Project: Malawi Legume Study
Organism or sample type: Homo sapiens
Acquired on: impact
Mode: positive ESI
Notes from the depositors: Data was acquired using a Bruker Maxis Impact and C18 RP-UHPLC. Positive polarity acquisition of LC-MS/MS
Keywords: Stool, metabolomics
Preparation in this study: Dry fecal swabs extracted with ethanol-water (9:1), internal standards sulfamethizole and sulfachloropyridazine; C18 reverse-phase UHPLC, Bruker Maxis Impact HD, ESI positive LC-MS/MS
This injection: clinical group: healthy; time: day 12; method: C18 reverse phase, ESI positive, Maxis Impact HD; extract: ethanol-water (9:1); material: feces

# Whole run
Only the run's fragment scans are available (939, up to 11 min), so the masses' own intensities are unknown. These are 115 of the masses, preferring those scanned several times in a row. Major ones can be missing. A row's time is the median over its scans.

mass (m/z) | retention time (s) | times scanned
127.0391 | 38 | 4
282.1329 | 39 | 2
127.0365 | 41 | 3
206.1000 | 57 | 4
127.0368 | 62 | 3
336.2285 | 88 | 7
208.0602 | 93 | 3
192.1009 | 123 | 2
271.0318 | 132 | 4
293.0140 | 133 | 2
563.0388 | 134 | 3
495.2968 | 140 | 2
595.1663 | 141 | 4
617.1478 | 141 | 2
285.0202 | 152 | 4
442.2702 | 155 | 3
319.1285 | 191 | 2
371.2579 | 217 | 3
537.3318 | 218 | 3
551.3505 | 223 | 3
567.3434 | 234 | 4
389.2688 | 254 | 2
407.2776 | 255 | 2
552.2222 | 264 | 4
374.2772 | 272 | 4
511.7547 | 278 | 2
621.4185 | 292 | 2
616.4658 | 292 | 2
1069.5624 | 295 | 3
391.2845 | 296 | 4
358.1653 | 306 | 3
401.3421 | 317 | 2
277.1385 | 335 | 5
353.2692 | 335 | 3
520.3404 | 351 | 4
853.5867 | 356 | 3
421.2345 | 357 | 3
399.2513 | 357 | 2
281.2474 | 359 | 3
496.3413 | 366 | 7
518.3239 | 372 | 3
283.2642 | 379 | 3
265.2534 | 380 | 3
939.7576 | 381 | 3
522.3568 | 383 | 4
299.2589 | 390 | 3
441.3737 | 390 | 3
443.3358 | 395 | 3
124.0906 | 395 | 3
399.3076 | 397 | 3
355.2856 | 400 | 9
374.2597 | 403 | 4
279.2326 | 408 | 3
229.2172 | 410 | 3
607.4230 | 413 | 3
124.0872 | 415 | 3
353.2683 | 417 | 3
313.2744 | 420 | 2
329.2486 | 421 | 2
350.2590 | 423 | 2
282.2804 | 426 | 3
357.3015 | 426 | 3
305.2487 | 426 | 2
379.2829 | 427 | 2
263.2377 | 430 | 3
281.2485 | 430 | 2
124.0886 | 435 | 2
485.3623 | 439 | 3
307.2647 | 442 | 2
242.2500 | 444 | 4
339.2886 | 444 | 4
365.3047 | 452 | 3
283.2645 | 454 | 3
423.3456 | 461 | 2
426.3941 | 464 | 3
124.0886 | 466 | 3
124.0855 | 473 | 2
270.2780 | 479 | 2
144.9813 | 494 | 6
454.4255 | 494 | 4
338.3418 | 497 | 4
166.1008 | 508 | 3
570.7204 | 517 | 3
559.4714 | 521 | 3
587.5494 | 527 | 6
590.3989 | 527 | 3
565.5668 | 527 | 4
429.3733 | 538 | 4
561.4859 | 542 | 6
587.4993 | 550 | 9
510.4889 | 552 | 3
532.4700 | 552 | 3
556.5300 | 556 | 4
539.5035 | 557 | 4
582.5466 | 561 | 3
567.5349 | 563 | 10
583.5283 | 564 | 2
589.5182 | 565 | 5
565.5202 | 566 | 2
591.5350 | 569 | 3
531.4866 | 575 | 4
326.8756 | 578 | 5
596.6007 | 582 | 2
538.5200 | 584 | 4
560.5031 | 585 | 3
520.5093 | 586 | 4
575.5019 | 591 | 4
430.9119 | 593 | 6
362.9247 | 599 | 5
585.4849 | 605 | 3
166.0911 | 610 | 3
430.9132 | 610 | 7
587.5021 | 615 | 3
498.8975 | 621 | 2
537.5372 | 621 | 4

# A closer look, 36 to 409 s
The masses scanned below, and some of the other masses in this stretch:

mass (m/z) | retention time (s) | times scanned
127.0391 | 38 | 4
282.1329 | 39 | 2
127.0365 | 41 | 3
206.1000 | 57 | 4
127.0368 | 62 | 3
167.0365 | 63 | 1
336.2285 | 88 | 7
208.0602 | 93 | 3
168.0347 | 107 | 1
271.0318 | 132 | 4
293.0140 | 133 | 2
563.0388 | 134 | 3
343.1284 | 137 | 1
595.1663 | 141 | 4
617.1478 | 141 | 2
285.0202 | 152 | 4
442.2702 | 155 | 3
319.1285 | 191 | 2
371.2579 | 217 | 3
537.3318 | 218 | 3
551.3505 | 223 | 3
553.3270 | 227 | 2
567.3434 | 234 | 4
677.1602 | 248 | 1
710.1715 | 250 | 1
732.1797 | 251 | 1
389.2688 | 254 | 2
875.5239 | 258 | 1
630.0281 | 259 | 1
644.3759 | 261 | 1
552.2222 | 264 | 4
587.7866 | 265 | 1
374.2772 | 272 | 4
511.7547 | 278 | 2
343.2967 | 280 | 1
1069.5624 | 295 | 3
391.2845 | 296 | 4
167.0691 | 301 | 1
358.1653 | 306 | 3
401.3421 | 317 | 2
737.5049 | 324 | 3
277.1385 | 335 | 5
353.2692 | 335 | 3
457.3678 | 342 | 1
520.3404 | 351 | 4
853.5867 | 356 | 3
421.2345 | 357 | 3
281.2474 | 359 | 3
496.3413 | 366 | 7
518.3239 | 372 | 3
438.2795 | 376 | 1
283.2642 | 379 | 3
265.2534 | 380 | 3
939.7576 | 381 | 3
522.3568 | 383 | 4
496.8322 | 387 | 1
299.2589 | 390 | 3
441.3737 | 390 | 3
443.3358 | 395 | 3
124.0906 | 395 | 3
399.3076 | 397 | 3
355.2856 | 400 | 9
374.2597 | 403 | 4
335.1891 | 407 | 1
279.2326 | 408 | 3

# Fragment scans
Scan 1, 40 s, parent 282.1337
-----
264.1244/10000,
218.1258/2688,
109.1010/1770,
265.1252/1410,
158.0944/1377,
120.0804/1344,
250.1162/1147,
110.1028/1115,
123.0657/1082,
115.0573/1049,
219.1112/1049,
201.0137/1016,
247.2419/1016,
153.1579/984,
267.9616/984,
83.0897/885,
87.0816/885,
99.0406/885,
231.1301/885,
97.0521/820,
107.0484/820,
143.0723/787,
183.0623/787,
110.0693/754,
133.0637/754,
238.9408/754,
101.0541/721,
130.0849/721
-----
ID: C14H20NO5+; most likely C14H19NO5 as [M+H]+. No structure assigned. Confidence 0.74.
Peaks:
- 264.1244: C14H18NO4+ (loss of H2O)
- 123.0657: C4H11O4+
- 120.0804: C8H10N+
- 109.1010: C8H13+
- 107.0484: C7H7O+
- 87.0816: C5H11O+

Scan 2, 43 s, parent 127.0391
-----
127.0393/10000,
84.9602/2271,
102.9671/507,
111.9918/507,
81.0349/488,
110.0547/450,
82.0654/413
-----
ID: Best ion formula, uncertain: C6H7O3+. This scan alone may not settle the call.

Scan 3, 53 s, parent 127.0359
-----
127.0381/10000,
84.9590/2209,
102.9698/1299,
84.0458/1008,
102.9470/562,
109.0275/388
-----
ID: Reads as inorganic or metal-containing ion. Confidence 0.80.

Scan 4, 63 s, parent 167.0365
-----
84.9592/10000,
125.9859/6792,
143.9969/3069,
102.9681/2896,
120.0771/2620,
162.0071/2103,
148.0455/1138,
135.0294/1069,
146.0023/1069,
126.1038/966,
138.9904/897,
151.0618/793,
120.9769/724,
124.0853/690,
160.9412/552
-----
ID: Probably not a sample metabolite as such: calcium adduct ion, CaC5H9N3O+. Confidence 0.62.

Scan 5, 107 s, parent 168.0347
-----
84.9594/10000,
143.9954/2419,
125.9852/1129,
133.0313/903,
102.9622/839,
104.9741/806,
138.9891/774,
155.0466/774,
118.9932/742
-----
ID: Reads as inorganic or metal-containing ion. Confidence 0.80.

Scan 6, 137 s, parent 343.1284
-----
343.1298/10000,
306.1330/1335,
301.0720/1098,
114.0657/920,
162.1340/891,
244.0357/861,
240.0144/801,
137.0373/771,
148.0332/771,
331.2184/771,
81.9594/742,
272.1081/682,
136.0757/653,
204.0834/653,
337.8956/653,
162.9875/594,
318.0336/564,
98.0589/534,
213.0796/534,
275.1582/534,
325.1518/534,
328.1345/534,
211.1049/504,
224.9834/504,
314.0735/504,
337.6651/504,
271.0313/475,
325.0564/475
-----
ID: Best ion formula, uncertain: C18H19N2O5+. This scan alone may not settle the call.

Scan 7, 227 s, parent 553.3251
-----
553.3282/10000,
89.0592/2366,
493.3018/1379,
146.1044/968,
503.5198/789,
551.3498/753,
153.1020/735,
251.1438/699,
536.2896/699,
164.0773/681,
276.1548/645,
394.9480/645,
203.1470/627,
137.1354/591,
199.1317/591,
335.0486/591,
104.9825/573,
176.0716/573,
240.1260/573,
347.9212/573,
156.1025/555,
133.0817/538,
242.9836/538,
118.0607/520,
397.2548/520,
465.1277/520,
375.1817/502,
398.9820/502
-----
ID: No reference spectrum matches. Formula: undetermined. Mass differences fit C2H4O2 to 493.3018. Low-mass fragments fit 89.0592 C4H9O2+.

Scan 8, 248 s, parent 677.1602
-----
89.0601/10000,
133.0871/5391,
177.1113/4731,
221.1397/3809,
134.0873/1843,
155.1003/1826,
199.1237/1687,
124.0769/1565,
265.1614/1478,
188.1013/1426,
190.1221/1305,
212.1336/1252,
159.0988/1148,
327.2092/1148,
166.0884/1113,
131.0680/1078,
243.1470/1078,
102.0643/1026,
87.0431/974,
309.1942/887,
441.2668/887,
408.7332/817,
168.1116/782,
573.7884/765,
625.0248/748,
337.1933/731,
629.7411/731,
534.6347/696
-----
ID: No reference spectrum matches. Formula: undetermined. Low-mass fragments fit 124.0769 C7H10NO+, 89.0601 C4H9O2+, 87.0431 C4H7O2+.

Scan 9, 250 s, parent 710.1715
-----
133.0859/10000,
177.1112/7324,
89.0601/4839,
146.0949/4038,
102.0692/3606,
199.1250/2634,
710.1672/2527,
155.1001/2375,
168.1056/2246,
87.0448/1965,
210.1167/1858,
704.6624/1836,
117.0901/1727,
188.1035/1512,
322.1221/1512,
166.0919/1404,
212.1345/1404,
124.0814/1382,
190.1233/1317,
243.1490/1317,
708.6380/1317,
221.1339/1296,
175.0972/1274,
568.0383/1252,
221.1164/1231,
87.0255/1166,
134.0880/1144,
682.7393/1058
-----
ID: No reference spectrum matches. Formula: undetermined. Low-mass fragments fit 89.0601 C4H9O2+, 87.0448 C4H7O2+.

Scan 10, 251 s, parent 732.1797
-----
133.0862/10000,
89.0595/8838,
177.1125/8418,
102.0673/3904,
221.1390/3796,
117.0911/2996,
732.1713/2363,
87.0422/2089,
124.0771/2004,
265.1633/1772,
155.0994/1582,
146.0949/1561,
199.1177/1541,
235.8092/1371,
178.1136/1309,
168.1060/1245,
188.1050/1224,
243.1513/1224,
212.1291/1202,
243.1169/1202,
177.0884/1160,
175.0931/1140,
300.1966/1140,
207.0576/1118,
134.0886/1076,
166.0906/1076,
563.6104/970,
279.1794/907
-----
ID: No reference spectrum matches. Formula: undetermined. Low-mass fragments fit 124.0771 C7H10NO+, 89.0595 C4H9O2+.

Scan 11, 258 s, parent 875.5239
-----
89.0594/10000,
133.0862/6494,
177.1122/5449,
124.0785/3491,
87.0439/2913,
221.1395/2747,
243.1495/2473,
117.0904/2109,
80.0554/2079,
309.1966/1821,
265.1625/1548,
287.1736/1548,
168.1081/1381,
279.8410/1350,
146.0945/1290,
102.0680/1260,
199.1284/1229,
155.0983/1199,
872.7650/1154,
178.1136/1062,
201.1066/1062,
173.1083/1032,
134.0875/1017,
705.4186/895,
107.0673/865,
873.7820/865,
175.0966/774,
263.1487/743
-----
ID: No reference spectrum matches. Formula: undetermined. Low-mass fragments fit 89.0594 C4H9O2+, 87.0439 C4H7O2+.

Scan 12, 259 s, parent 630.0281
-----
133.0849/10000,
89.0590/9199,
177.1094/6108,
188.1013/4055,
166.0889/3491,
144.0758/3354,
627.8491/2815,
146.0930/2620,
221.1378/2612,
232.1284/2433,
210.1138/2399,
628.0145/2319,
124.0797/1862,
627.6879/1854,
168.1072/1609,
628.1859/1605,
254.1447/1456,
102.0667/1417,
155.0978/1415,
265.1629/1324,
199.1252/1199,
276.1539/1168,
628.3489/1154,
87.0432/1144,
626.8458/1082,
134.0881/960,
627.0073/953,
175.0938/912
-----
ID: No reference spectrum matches. Formula: undetermined. Low-mass fragments fit 144.0758 C5H10N3O2+, 89.0590 C4H9O2+, 87.0432 C4H7O2+.

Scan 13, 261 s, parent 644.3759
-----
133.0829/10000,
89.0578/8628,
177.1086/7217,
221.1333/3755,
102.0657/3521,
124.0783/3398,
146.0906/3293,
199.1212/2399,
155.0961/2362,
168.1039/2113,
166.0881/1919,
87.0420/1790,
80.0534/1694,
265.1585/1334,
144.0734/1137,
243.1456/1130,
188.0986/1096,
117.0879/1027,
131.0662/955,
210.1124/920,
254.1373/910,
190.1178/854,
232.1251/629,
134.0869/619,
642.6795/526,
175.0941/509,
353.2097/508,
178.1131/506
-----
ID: Best ion formula, uncertain: C27H50N9O9+. The call may need more than this one scan. Confidence 0.70.
Peaks:
- 265.1585: C19H21O+
- 243.1456: C10H19N4O3+
- 221.1333: C17H17+
- 210.1124: C11H16NO3+
- 102.0657: C3H8N3O+

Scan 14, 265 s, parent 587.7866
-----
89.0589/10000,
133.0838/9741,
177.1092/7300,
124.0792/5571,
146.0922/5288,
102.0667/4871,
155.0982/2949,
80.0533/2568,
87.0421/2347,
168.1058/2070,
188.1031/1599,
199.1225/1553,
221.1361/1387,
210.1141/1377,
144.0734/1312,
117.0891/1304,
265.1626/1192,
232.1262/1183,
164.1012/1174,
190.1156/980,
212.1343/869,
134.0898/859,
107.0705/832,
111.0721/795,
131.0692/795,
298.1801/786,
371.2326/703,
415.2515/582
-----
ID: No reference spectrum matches. Formula: undetermined. Low-mass fragments fit 107.0705 C4H11O3+, 89.0589 C4H9O2+.

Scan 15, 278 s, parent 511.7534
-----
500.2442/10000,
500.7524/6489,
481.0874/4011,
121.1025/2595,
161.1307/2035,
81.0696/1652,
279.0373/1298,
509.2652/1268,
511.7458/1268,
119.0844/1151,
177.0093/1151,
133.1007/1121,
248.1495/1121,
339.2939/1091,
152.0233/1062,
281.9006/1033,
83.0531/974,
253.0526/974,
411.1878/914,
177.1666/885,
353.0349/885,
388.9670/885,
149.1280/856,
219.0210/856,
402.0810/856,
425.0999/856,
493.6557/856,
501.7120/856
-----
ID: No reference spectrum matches. Formula: undetermined. Low-mass fragments fit 149.1280 C6H17N2O2+, 121.1025 C9H13+, 81.0696 C6H9+.

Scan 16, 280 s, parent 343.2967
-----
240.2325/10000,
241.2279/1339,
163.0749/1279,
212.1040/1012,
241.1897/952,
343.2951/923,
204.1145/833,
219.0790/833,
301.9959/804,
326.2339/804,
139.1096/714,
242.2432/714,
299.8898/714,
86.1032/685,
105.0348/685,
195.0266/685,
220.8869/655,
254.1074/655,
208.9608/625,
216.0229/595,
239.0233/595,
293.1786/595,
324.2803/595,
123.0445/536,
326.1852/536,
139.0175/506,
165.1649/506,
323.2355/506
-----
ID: Best ion formula, uncertain: C19H39N2O3+. Confidence 0.88.
Peaks:
- 343.2951: precursor
- 241.2279: C14H29N2O+
- 241.1897: C13H25N2O2+
- 240.2325: C15H30NO+
- 165.1649: C12H21+
- 163.0749: C10H11O2+
- 123.0445: C7H7O2+
- 105.0348: C7H5O+

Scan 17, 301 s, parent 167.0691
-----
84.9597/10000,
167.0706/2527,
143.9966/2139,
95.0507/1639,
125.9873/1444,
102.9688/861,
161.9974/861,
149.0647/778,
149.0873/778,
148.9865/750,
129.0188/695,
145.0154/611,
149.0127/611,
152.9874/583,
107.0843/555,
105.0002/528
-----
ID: Best ion formula, uncertain: C9H11O3+. This scan alone may not settle the call. Much of the strong signal is not assigned to this ion.

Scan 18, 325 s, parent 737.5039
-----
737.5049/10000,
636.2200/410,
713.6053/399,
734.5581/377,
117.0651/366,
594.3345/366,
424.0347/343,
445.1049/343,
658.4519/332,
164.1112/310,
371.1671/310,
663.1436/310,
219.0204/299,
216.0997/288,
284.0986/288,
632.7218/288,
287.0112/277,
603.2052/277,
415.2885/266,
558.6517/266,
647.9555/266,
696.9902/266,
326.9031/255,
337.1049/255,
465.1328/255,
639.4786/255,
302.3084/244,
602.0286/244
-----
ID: Best ion formula, uncertain: C36H74NaO13+. This ion alone may not settle the call.

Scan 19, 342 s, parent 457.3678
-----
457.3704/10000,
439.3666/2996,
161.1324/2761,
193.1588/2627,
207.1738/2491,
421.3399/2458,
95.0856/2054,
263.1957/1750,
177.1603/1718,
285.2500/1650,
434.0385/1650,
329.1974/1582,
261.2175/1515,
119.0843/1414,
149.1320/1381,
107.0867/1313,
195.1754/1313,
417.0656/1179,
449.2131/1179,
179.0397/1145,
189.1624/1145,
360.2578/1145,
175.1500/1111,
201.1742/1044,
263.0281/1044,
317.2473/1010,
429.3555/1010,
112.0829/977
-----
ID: Composition C30H49O3+; not identified further.

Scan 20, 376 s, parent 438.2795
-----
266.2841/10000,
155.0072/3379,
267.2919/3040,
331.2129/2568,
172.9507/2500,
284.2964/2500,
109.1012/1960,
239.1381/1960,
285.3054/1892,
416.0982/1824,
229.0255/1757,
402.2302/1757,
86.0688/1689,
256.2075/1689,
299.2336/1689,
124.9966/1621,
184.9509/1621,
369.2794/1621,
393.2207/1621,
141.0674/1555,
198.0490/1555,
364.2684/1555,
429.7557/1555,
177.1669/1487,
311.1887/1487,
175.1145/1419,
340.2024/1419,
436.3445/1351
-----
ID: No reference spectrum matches. Formula: undetermined. Mass differences fit C2H7N to 393.2207. Low-mass fragments fit 109.1012 C8H13+.

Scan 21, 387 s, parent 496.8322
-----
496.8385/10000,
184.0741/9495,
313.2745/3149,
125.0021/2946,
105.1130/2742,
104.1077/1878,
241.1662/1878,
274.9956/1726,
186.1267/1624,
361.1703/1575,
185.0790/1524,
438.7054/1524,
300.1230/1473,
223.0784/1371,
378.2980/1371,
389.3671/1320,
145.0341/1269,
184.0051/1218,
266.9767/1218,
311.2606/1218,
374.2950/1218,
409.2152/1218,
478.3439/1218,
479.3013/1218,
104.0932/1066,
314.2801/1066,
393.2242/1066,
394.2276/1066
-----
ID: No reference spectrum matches. Formula: undetermined. Low-mass fragments fit 105.1130 C3H13N4+, 104.1077 C5H14NO+.

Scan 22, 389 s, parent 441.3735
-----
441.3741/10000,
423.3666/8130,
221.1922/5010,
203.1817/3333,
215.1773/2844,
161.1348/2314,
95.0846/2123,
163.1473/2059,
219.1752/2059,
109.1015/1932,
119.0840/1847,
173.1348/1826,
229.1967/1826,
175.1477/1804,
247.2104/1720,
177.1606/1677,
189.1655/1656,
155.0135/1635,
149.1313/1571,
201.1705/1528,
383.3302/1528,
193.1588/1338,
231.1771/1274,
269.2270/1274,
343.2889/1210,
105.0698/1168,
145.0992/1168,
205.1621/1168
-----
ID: Composition C30H49O2+; not identified further. This scan alone may not settle the call.

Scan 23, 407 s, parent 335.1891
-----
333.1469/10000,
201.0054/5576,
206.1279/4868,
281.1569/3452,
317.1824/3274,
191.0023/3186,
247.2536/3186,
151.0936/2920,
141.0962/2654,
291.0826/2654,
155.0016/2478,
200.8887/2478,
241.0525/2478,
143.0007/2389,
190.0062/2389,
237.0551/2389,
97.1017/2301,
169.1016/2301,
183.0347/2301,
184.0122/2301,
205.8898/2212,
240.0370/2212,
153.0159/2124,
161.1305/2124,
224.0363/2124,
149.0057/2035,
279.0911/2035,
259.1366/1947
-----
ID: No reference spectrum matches. Formula: undetermined. Mass differences fit 3 H2O to 281.1569. Low-mass fragments fit 169.1016 C13H13+, 97.1017 C7H13+.

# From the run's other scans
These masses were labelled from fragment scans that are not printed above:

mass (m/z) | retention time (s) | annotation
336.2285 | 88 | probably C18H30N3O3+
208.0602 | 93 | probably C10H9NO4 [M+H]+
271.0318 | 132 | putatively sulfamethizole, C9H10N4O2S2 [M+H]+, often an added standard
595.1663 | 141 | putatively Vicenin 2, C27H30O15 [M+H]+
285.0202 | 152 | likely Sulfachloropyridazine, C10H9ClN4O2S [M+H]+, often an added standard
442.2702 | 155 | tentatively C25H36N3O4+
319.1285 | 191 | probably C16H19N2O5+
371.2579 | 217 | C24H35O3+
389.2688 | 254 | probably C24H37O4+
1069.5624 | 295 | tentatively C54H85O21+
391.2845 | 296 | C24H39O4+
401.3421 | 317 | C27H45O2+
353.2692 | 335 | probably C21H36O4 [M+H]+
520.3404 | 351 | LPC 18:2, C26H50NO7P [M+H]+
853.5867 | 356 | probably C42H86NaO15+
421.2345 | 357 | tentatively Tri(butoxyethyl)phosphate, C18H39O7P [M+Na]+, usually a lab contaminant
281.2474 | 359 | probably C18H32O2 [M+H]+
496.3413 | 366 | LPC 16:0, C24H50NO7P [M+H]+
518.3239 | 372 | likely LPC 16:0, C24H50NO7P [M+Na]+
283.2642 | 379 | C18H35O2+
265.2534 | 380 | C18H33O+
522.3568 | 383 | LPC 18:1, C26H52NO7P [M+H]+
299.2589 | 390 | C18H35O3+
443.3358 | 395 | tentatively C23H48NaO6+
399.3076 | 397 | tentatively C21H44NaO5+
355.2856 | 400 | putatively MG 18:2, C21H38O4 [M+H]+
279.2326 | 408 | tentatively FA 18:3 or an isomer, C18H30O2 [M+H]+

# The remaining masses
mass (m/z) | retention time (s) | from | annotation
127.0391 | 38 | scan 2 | tentatively C6H7O3+
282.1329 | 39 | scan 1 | probably C14H19NO5 [M+H]+
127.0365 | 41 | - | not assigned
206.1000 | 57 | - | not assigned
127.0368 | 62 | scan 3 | probably an inorganic or metal-containing ion
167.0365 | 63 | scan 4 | probably a calcium adduct ion
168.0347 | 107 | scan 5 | probably an inorganic or metal-containing ion
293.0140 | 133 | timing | probably [M+Na]+ of the molecule that gives 271.0318 (putatively sulfamethizole), often an added standard
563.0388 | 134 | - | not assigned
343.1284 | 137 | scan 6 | tentatively C18H19N2O5+
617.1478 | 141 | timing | probably [M+Na]+ of the molecule that gives 595.1663 (putatively Vicenin 2)
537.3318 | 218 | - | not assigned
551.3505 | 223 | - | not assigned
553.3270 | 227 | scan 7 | not assigned
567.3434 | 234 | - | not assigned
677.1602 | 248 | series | probably an ethoxylated polymer, one of a series with steps of C2H4O
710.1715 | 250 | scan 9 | not assigned
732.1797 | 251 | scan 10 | not assigned
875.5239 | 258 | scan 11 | not assigned
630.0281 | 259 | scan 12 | not assigned
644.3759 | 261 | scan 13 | tentatively C27H50N9O9+
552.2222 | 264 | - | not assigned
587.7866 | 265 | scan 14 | not assigned
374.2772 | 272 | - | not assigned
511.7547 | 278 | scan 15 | not assigned
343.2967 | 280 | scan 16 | tentatively C19H39N2O3+
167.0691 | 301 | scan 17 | tentatively C9H11O3+ (the spectrum may be mixed)
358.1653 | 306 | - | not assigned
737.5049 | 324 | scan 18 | tentatively C36H74NaO13+
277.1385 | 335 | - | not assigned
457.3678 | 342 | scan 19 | probably C30H49O3+
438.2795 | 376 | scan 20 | not assigned
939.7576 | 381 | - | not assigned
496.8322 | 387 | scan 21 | not assigned
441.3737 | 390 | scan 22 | probably C30H49O2+
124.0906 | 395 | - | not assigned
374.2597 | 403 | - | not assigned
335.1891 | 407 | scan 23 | not assigned

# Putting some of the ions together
- At 132 s, 2 masses probably come from one molecule, putatively sulfamethizole (C9H10N4O2S2), often an added standard: 271.0318 [M+H]+ and 293.0140 [M+Na]+.
- At 141 s, 2 masses probably come from one molecule, putatively Vicenin 2 (C27H30O15): 595.1663 [M+H]+ and 617.1478 [M+Na]+.